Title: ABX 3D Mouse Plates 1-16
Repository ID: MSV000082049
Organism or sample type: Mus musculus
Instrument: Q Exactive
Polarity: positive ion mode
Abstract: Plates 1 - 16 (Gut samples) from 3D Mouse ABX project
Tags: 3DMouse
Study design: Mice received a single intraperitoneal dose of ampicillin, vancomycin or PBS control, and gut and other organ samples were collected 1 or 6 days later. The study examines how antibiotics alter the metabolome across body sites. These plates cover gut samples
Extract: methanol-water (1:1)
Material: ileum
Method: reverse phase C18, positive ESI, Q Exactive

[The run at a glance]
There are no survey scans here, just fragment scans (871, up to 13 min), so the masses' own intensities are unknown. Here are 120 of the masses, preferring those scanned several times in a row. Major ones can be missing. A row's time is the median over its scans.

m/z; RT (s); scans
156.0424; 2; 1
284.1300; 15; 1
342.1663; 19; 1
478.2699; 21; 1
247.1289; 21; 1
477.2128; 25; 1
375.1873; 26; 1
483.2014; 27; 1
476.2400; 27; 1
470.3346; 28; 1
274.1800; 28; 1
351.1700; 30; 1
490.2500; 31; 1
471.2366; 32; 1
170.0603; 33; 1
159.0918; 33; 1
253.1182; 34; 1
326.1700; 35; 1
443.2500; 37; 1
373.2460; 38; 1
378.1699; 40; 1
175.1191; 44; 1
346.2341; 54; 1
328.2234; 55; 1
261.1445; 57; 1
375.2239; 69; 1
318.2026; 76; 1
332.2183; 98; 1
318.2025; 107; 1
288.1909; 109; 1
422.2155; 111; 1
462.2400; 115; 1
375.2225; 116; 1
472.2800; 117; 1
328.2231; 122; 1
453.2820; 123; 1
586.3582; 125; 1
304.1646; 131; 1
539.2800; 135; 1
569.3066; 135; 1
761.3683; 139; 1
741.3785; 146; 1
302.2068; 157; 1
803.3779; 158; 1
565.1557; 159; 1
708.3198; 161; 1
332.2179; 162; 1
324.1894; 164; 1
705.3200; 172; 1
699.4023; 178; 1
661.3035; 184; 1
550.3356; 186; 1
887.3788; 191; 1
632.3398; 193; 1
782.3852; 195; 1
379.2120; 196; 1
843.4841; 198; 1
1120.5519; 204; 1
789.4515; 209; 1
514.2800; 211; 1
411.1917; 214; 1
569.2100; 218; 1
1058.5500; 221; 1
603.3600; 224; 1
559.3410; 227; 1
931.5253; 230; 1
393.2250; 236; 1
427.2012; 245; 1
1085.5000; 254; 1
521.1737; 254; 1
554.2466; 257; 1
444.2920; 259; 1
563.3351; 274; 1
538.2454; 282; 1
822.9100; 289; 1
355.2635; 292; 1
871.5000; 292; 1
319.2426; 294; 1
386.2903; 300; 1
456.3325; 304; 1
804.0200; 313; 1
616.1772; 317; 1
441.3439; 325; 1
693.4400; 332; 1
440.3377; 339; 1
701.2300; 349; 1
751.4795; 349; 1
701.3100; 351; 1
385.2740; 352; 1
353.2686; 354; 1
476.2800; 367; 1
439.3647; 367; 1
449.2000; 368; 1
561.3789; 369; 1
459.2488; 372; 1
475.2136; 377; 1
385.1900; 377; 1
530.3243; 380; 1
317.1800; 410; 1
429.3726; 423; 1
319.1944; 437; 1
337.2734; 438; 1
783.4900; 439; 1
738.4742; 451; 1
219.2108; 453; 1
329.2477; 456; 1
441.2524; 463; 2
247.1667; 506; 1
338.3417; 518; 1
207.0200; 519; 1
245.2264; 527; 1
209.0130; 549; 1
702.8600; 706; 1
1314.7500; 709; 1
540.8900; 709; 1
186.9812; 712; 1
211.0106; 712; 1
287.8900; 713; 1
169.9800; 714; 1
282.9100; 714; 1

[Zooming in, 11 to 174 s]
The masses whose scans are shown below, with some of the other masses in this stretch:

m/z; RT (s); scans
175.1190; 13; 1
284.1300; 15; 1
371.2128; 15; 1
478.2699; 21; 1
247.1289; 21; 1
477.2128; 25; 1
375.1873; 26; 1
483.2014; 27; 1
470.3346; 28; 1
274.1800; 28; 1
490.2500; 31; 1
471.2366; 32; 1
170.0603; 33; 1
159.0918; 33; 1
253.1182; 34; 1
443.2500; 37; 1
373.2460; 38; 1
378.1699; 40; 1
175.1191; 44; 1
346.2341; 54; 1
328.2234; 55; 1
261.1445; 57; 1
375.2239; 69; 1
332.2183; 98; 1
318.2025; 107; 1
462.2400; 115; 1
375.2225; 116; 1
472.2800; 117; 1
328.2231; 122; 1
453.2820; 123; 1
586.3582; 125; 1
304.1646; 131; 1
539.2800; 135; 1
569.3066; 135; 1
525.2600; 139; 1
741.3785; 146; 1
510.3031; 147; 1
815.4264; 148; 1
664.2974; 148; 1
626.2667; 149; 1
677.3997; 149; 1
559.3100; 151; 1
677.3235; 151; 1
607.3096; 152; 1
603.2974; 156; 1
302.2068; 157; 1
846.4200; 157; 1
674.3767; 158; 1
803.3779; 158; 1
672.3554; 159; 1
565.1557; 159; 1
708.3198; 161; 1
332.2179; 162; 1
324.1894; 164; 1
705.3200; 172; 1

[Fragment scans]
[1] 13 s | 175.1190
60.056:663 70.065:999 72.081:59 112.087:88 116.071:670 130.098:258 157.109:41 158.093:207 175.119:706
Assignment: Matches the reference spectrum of Arginine. Formula C6H14N4O2, ion [M+H]+, structure N=C(N)NCCCC(N)C(=O)O. Belongs to Organic acids and derivatives / Carboxylic acids and derivatives.
Assigned peaks: 70.065 = C4H8N+; 72.081 = C4H10N+; 112.087 = C5H10N3+; 116.071 = C5H10NO2+ (piece *CCCC(N)C(=O)O); 130.098 = C5H12N3O+; 157.109 = C6H13N4O+; 158.093 = C6H12N3O2+; 175.119 = C6H15N4O2+ (precursor)

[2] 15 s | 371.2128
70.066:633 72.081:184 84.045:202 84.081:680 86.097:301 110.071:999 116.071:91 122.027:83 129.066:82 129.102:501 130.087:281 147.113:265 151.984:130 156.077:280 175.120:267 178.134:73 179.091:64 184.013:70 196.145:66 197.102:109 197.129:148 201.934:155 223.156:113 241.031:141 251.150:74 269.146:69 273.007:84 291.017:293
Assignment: Comes out with scan 1, and the two masses fit one molecule, C6H14N4O2, as [M+H]+ there and [2M+Na]+ here. [2M+Na]+ of C6H14N4O2, probably Arginine, NC(N)=NCCCC(N)C(=O)O. (p = 0.86). Likely class: Carboxylic acids and derivatives. This ion alone may not settle the call.
Assigned peaks: 70.066 = C4H8N+; 72.081 = C4H10N+; 84.045 = C4H6NO+; 84.081 = C5H10N+; 86.097 = C5H12N+; 110.071 = C5H8N3+; 116.071 = C5H10NO2+ (piece *CCCC(N)C(=O)O); 129.066 = C5H9N2O2+; 129.102 = C6H13N2O+; 130.087 = C6H12NO2+; 147.113 = C6H15N2O2+; 156.077 = C6H10N3O2+; 175.120 = C6H15N4O2+; 179.091 = C6H12N4NaO+

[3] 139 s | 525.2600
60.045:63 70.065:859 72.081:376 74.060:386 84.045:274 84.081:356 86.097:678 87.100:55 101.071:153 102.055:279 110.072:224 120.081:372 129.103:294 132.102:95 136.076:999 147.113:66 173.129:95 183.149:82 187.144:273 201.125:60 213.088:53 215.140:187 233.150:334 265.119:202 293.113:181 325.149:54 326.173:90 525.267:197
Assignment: Formula candidates: C29H37N2O7+ 0.44. Fragments with one fitting formula: 173.129 C8H17N2O2+, 147.113 C6H15N2O2+, 136.076 C8H10NO+, 132.102 C6H14NO2+, 129.103 C6H13N2O+, 120.081 C8H10N+, 110.072 C5H8N3+, 102.055 C4H8NO2+, 101.071 C4H9N2O+, 86.097 C5H12N+, 84.081 C5H10N+, 84.045 C4H6NO+, 74.060 C3H8NO+, 72.081 C4H10N+, 70.065 C4H8N+, 60.045 C2H6NO+. Often a marker: 136.076 (tyrosine immonium), 120.081 (phenylalanine immonium), 110.072 (histidine immonium); isomers are possible.

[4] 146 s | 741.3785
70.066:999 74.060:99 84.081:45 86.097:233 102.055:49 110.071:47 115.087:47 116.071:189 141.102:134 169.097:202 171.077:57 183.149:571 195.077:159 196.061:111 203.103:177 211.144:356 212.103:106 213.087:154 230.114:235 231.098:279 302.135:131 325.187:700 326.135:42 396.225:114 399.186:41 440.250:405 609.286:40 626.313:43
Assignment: Likely formula C32H52N8O12 ([M+H]+, ion C32H53N8O12+). (p = 0.71).
Assigned peaks: 70.066 = C4H8N+; 74.060 = C3H8NO+; 84.081 = C5H10N+; 86.097 = C5H12N+; 102.055 = C4H8NO2+; 110.071 = C5H8N3+; 115.087 = C5H11N2O+; 116.071 = C5H10NO2+; 141.102 = C7H13N2O+; 169.097 = C8H13N2O2+; 171.077 = C7H11N2O3+; 183.149 = C10H19N2O+; 195.077 = C9H11N2O3+; 196.061 = C9H10NO4+; 211.144 = C11H19N2O2+; 212.103 = C9H14N3O3+; 213.087 = C9H13N2O4+; 231.098 = C9H15N2O5+; 302.135 = C12H20N3O6+; 396.225 = C18H30N5O5+; 626.313 = C27H44N7O10+
Possible structures for C32H52N8O12 [M+H]+ (probability): CC(C)CC(NC(=O)C1CCCN1C(=O)C(C)NC(=O)C(CCC(=O)O)NC(=O)C(N)C(C)O)C(=O)NC(CC(N)=O)C(=O)N1CCCC1C(=O)O (in silico) 0.12; none of these 0.88

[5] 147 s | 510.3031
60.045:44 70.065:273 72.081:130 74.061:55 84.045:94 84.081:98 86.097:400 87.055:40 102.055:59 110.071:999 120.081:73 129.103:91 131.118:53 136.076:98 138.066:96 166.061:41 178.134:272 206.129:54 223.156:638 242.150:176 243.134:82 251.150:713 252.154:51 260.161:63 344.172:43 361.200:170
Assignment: Likely formula C23H39N7O6 ([M+H]+, ion C23H40N7O6+). (p = 0.76).
Assigned peaks: 60.045 = C2H6NO+; 70.065 = C4H8N+; 72.081 = C4H10N+; 74.061 = C3H8NO+; 84.045 = C4H6NO+; 84.081 = C5H10N+; 86.097 = C5H12N+; 87.055 = C3H7N2O+; 102.055 = C4H8NO2+; 110.071 = C5H8N3+; 120.081 = C8H10N+; 129.103 = C6H13N2O+; 131.118 = C6H15N2O+; 136.076 = C8H10NO+; 138.066 = C6H8N3O+; 166.061 = C7H8N3O2+; 178.134 = C10H16N3+; 206.129 = C11H16N3O+; 223.156 = C11H19N4O+; 242.150 = C11H20N3O3+; 243.134 = C11H19N2O4+

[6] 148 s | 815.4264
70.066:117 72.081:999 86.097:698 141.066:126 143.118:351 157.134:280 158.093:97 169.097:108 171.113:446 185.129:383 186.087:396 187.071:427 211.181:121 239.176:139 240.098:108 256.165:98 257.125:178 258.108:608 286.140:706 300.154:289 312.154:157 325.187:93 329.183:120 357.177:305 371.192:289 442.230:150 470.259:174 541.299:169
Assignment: Fragments with one fitting formula: 169.097 C8H13N2O2+, 158.093 C6H12N3O2+, 157.134 C8H17N2O+, 143.118 C7H15N2O+, 141.066 C6H9N2O2+, 86.097 C5H12N+, 72.081 C4H10N+, 70.066 C4H8N+. Often a marker: 86.097 (leucine or isoleucine immonium); isomers are possible.

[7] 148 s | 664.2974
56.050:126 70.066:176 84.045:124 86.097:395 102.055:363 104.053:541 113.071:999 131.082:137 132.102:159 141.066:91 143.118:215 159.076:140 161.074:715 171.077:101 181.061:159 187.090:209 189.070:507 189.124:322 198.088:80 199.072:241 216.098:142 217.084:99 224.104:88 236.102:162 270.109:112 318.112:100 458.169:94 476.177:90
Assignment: Likely formula C26H45N7O11S ([M+H]+, ion C26H46N7O11S+). (p = 0.89).
Assigned peaks: 56.050 = C3H6N+; 70.066 = C4H8N+; 84.045 = C4H6NO+; 86.097 = C5H12N+; 102.055 = C4H8NO2+; 104.053 = C4H10NS+; 113.071 = C5H9N2O+; 131.082 = C5H11N2O2+; 132.102 = C6H14NO2+; 141.066 = C6H9N2O2+; 143.118 = C7H15N2O+; 159.076 = C6H11N2O3+; 161.074 = C6H13N2OS+; 171.077 = C7H11N2O3+; 181.061 = C8H9N2O3+; 187.090 = C8H15N2OS+; 189.124 = C8H17N2O3+; 198.088 = C8H12N3O3+; 199.072 = C8H11N2O4+; 216.098 = C8H14N3O4+; 217.084 = C9H9N6O+; 224.104 = C10H14N3O3+; 236.102 = C11H14N3O3+; 270.109 = C11H16N3O5+; 476.177 = C13H30N7O10S+

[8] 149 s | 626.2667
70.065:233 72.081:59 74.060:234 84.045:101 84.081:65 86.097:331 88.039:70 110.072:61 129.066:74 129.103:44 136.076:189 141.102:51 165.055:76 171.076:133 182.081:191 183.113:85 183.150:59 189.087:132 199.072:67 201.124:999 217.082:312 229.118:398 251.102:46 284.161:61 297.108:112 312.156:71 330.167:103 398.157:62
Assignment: [M+H]+ of C27H39N5O12; a weak lead is CC(C)CC(NC(=O)C(N)CC(=O)O)C(=O)NC(C(=O)NC(CC(=O)O)C(=O)NC(Cc1ccc(O)cc1)C(=O)O)C(C)O or something close to it. (p = 0.52). Likely class: Polypeptides.
Assigned peaks: 70.065 = C4H8N+; 72.081 = C4H10N+; 74.060 = C3H8NO+; 84.045 = C4H6NO+; 84.081 = C5H10N+; 86.097 = C5H12N+; 88.039 = C3H6NO2+; 110.072 = C5H8N3+; 129.066 = C5H9N2O2+; 129.103 = C6H13N2O+; 136.076 = C8H10NO+; 141.102 = C7H13N2O+; 165.055 = C9H9O3+; 171.076 = C7H11N2O3+; 182.081 = C9H12NO3+; 183.113 = C9H15N2O2+; 183.150 = C10H19N2O+; 189.087 = C7H13N2O4+; 199.072 = C8H11N2O4+; 201.124 = C9H17N2O3+; 217.082 = C8H13N2O5+; 229.118 = C10H17N2O4+; 251.102 = C12H15N2O4+; 284.161 = C13H22N3O4+; 297.108 = C13H17N2O6+; 312.156 = C14H22N3O5+; 330.167 = C14H24N3O6+

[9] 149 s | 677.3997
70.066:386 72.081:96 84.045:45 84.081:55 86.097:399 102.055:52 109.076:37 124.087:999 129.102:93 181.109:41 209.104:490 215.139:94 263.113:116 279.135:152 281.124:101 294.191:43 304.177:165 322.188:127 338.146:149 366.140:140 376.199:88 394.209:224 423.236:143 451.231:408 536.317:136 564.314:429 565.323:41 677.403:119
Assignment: Fragments with one fitting formula: 129.102 C6H13N2O+, 124.087 C6H10N3+, 102.055 C4H8NO2+, 86.097 C5H12N+, 84.081 C5H10N+, 72.081 C4H10N+, 70.066 C4H8N+. Often a marker: 86.097 (leucine or isoleucine immonium), 70.066 (proline immonium); isomers are possible.

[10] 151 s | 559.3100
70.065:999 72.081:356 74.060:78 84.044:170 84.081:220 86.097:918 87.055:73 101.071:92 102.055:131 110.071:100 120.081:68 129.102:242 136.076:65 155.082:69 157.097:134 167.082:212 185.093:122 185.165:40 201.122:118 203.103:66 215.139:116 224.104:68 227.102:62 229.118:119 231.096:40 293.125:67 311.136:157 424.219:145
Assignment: Best ion formula, uncertain: C24H43N6O9+. This ion alone may not settle the call. (p = 0.64).
Assigned peaks: 70.065 = C4H8N+; 72.081 = C4H10N+; 74.060 = C3H8NO+; 84.044 = C4H6NO+; 84.081 = C5H10N+; 86.097 = C5H12N+; 87.055 = C3H7N2O+; 101.071 = C4H9N2O+; 102.055 = C4H8NO2+; 110.071 = C5H8N3+; 120.081 = C8H10N+; 129.102 = C6H13N2O+; 136.076 = C8H10NO+; 155.082 = C7H11N2O2+; 157.097 = C7H13N2O2+; 167.082 = C8H11N2O2+; 185.093 = C8H13N2O3+; 203.103 = C8H15N2O4+; 215.139 = C10H19N2O3+; 224.104 = C10H14N3O3+; 229.118 = C10H17N2O4+; 293.125 = C13H17N4O4+; 311.136 = C13H19N4O5+; 424.219 = C19H30N5O6+

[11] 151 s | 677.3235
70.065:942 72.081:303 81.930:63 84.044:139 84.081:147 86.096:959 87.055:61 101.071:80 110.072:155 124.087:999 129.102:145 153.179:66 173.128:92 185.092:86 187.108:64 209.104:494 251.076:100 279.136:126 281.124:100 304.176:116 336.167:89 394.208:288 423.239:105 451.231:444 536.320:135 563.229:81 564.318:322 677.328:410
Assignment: Formula candidates: C29H49N4O14+ 0.13. Fragments with one fitting formula: 124.087 C6H10N3+, 110.072 C5H8N3+, 101.071 C4H9N2O+, 87.055 C3H7N2O+, 86.096 C5H12N+, 84.081 C5H10N+, 84.044 C4H6NO+, 72.081 C4H10N+, 70.065 C4H8N+. Often a marker: 110.072 (histidine immonium), 86.096 (leucine or isoleucine immonium), 70.065 (proline immonium); isomers are possible.

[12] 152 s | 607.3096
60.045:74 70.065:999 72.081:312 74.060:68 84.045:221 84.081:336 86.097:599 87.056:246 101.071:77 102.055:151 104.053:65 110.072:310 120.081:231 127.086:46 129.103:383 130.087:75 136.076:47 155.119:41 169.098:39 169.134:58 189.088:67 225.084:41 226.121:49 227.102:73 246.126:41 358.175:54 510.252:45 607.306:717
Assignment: Likely formula C28H42N6O9 ([M+H]+, ion C28H43N6O9+). A better scan would help confirm this. (p = 0.79).
Assigned peaks: 60.045 = C2H6NO+; 70.065 = C4H8N+; 72.081 = C4H10N+; 74.060 = C3H8NO+; 84.045 = C4H6NO+; 84.081 = C5H10N+; 86.097 = C5H12N+; 87.056 = C3H7N2O+; 101.071 = C4H9N2O+; 102.055 = C4H8NO2+; 110.072 = C5H8N3+; 120.081 = C8H10N+; 127.086 = C6H11N2O+; 129.103 = C6H13N2O+; 130.087 = C6H12NO2+; 136.076 = C8H10NO+; 155.119 = C8H15N2O+; 169.134 = C9H17N2O+; 225.084 = C5H13N4O6+; 607.306 = C28H43N6O9+ (precursor)

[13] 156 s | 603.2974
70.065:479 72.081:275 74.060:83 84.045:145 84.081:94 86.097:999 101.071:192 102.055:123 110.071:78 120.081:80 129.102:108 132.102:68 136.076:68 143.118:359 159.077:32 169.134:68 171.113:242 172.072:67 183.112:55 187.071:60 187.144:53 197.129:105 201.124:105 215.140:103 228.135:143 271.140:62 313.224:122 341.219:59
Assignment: Best ion formula, uncertain: C25H43N6O11+. (p = 0.71).
Assigned peaks: 70.065 = C4H8N+; 72.081 = C4H10N+; 74.060 = C3H8NO+; 84.045 = C4H6NO+; 84.081 = C5H10N+; 86.097 = C5H12N+; 101.071 = C4H9N2O+; 102.055 = C4H8NO2+; 110.071 = C5H8N3+; 120.081 = C8H10N+; 129.102 = C6H13N2O+; 132.102 = C6H14NO2+; 136.076 = C8H10NO+; 143.118 = C7H15N2O+; 169.134 = C9H17N2O+; 171.113 = C8H15N2O2+; 172.072 = C6H10N3O3+; 183.112 = C9H15N2O2+; 187.071 = C7H11N2O4+; 187.144 = C9H19N2O2+; 197.129 = C10H17N2O2+; 201.124 = C9H17N2O3+; 215.140 = C10H19N2O3+; 228.135 = C10H18N3O3+; 313.224 = C15H29N4O3+; 341.219 = C16H29N4O4+

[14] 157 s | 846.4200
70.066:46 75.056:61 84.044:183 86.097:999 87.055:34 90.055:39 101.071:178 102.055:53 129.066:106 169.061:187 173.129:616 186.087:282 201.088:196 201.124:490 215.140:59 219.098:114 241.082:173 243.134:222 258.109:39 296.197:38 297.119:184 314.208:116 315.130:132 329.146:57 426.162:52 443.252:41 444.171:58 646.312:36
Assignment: Likely formula C35H59N9O15 ([M+H]+, ion C35H60N9O15+). (p = 0.86). Likely class: Carboxylic acids and derivatives.
Assigned peaks: 70.066 = C4H8N+; 75.056 = C2H7N2O+; 84.044 = C4H6NO+; 86.097 = C5H12N+; 101.071 = C4H9N2O+; 102.055 = C4H8NO2+; 129.066 = C5H9N2O2+; 169.061 = C7H9N2O3+; 173.129 = C8H17N2O2+; 186.087 = C7H12N3O3+; 201.124 = C9H17N2O3+; 215.140 = C10H19N2O3+; 219.098 = C8H15N2O5+; 243.134 = C11H19N2O4+; 314.208 = C15H28N3O4+

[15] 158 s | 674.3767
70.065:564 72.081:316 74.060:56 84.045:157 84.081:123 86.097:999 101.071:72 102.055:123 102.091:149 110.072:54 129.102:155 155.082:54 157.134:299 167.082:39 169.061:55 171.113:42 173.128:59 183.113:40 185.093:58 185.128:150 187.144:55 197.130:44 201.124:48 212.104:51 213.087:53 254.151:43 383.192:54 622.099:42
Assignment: Fragments with one fitting formula: 157.134 C8H17N2O+, 155.082 C7H11N2O2+, 129.102 C6H13N2O+, 110.072 C5H8N3+, 102.091 C5H12NO+, 102.055 C4H8NO2+, 101.071 C4H9N2O+, 86.097 C5H12N+, 84.081 C5H10N+, 84.045 C4H6NO+, 74.060 C3H8NO+, 72.081 C4H10N+, 70.065 C4H8N+. Often a marker: 86.097 (leucine or isoleucine immonium), 84.045 (glutamate or glutamine fragment), 70.065 (proline immonium); isomers are possible.

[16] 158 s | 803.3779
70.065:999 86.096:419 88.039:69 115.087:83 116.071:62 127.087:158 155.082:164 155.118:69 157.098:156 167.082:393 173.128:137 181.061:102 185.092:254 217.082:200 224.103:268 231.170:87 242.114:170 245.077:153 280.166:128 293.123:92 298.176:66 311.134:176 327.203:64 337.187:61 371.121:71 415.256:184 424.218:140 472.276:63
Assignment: Likely formula C33H54N8O15 ([M+H]+, ion C33H55N8O15+). (p = 0.91). Likely class: Polypeptides.
Assigned peaks: 70.065 = C4H8N+; 86.096 = C5H12N+; 88.039 = C3H6NO2+; 115.087 = C5H11N2O+; 116.071 = C5H10NO2+; 127.087 = C6H11N2O+; 155.082 = C7H11N2O2+; 155.118 = C8H15N2O+; 157.098 = C7H13N2O2+; 167.082 = C8H11N2O2+; 173.128 = C8H17N2O2+; 181.061 = C8H9N2O3+; 185.092 = C8H13N2O3+; 217.082 = C8H13N2O5+; 224.103 = C10H14N3O3+; 231.170 = C11H23N2O3+; 242.114 = C10H16N3O4+; 245.077 = C9H13N2O6+; 280.166 = C14H22N3O3+; 293.123 = C12H21O8+; 298.176 = C14H24N3O4+

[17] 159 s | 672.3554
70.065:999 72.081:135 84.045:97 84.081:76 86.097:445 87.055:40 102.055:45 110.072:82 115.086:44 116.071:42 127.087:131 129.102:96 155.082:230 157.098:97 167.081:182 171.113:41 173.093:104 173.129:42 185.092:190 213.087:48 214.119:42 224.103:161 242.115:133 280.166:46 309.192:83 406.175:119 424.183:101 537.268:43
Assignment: Best ion formula, uncertain: C29H50N7O11+. This ion alone may not settle the call. (p = 0.55).
Assigned peaks: 70.065 = C4H8N+; 72.081 = C4H10N+; 84.045 = C4H6NO+; 84.081 = C5H10N+; 86.097 = C5H12N+; 87.055 = C3H7N2O+; 102.055 = C4H8NO2+; 110.072 = C5H8N3+; 115.086 = C5H11N2O+; 116.071 = C5H10NO2+; 127.087 = C6H11N2O+; 129.102 = C6H13N2O+; 155.082 = C7H11N2O2+; 157.098 = C7H13N2O2+; 167.081 = C8H11N2O2+; 171.113 = C8H15N2O2+; 173.093 = C7H13N2O3+; 173.129 = C8H17N2O2+; 185.092 = C8H13N2O3+; 213.087 = C9H13N2O4+; 214.119 = C9H16N3O3+; 224.103 = C10H14N3O3+; 280.166 = C14H22N3O3+; 406.175 = C20H26N2O7+•

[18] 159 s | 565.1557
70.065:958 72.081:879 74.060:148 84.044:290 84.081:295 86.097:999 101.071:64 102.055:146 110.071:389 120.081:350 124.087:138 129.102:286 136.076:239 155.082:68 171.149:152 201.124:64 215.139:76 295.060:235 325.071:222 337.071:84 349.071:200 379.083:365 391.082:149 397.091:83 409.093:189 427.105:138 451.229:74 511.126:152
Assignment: Losses from the precursor: 3 H2O to 511.126. Fragments with one fitting formula: 171.149 C9H19N2O+, 155.082 C7H11N2O2+, 136.076 C8H10NO+, 124.087 C6H10N3+, 120.081 C8H10N+, 110.071 C5H8N3+, 102.055 C4H8NO2+, 101.071 C4H9N2O+, 86.097 C5H12N+, 84.081 C5H10N+, 84.044 C4H6NO+, 74.060 C3H8NO+, 72.081 C4H10N+, 70.065 C4H8N+. Often a marker: 136.076 (tyrosine immonium), 120.081 (phenylalanine immonium), 110.071 (histidine immonium); isomers are possible.

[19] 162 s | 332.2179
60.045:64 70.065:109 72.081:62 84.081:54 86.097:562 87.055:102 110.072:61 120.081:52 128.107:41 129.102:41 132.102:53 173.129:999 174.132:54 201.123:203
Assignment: Likely formula C15H29N3O5 ([M+H]+, ion C15H30N3O5+). (p = 0.98). Likely class: Carboxylic acids and derivatives.
Assigned peaks: 60.045 = C2H6NO+; 70.065 = C4H8N+; 72.081 = C4H10N+; 84.081 = C5H10N+; 86.097 = C5H12N+; 87.055 = C3H7N2O+; 110.072 = C5H8N3+; 120.081 = C8H10N+; 128.107 = C7H14NO+; 129.102 = C6H13N2O+; 132.102 = C6H14NO2+; 173.129 = C8H17N2O2+; 201.123 = C9H17N2O3+
Possible structures for C15H29N3O5 [M+H]+ (probability): Ser-Ile-Ile, CCC(C)C(NC(=O)C(NC(=O)C(N)CO)C(C)CC)C(=O)O 0.16; Ser-Ile-Leu, CCC(C)C(NC(=O)C(N)CO)C(=O)NC(CC(C)C)C(=O)O 0.10; Ser-Leu-Leu, CC(C)CC(NC(=O)C(CC(C)C)NC(=O)C(N)CO)C(=O)O 0.04; Ser-Leu-Ile, CCC(C)C(NC(=O)C(CC(C)C)NC(=O)C(N)CO)C(=O)O 0.04; none of these 0.66

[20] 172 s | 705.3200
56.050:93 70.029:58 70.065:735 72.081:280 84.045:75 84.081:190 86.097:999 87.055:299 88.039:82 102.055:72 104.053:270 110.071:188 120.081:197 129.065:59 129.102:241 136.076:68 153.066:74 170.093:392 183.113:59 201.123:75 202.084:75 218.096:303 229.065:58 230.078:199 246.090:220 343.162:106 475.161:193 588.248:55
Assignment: Fragments with one fitting formula: 136.076 C8H10NO+, 129.102 C6H13N2O+, 129.065 C5H9N2O2+, 120.081 C8H10N+, 110.071 C5H8N3+, 102.055 C4H8NO2+, 88.039 C3H6NO2+, 87.055 C3H7N2O+, 86.097 C5H12N+, 84.081 C5H10N+, 84.045 C4H6NO+, 72.081 C4H10N+, 70.065 C4H8N+, 70.029 C3H4NO+, 56.050 C3H6N+. Often a marker: 120.081 (phenylalanine immonium), 110.071 (histidine immonium), 86.097 (leucine or isoleucine immonium); isomers are possible.

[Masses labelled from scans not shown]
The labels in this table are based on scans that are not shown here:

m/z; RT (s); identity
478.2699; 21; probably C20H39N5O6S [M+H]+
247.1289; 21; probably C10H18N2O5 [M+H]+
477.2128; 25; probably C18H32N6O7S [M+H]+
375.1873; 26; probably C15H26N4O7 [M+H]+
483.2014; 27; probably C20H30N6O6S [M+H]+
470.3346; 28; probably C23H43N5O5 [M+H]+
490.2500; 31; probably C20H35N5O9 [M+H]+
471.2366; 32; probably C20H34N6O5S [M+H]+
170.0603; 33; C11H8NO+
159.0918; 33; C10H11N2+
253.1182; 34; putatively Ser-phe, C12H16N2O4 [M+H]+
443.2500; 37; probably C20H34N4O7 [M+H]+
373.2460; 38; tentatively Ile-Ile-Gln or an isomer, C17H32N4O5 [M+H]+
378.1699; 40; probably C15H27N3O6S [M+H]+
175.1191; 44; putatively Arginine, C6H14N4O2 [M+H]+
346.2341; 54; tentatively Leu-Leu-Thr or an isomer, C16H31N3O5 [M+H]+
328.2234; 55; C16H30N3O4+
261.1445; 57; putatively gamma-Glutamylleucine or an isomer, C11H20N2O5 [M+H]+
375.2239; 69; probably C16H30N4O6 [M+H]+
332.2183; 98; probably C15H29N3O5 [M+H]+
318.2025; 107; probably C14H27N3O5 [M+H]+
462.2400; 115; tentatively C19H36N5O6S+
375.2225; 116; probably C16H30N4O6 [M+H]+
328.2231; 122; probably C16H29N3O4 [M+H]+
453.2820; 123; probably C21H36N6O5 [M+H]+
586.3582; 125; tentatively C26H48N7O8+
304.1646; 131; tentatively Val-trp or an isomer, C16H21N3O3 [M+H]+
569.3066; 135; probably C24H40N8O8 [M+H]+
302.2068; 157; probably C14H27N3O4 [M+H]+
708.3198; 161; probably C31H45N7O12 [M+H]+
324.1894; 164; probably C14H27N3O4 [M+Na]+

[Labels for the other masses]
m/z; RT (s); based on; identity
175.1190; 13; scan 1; putatively Arginine, C6H14N4O2 [M+H]+
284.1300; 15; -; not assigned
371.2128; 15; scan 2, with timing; probably [2M+Na]+ of the molecule that gives 175.1190 (putatively Arginine)
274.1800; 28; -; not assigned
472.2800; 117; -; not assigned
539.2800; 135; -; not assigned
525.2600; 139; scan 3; not assigned
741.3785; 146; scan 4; probably C32H52N8O12 [M+H]+
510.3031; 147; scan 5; probably C23H39N7O6 [M+H]+
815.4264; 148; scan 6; not assigned
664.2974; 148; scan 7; probably C26H45N7O11S [M+H]+
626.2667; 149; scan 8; tentatively CC(C)CC(NC(=O)C(N)CC(=O)O)C(=O)NC(C(=O)NC(CC(=O)O)C(=O)NC(Cc1ccc(O)cc1)C(=O)O)C(C)O or an isomer, C27H39N5O12 [M+H]+
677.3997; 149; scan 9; not assigned
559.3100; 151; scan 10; tentatively C24H43N6O9+
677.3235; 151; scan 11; not assigned
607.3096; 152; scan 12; probably C28H42N6O9 [M+H]+
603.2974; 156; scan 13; tentatively C25H43N6O11+
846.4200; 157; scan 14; probably C35H59N9O15 [M+H]+
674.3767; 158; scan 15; not assigned
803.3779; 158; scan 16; probably C33H54N8O15 [M+H]+
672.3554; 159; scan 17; tentatively C29H50N7O11+
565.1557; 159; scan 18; not assigned
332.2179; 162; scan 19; probably C15H29N3O5 [M+H]+
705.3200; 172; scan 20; not assigned

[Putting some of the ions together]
- At 13 s, 2 masses probably come from one molecule, putatively Arginine (C6H14N4O2): 175.1190 [M+H]+ and 371.2128 [2M+Na]+.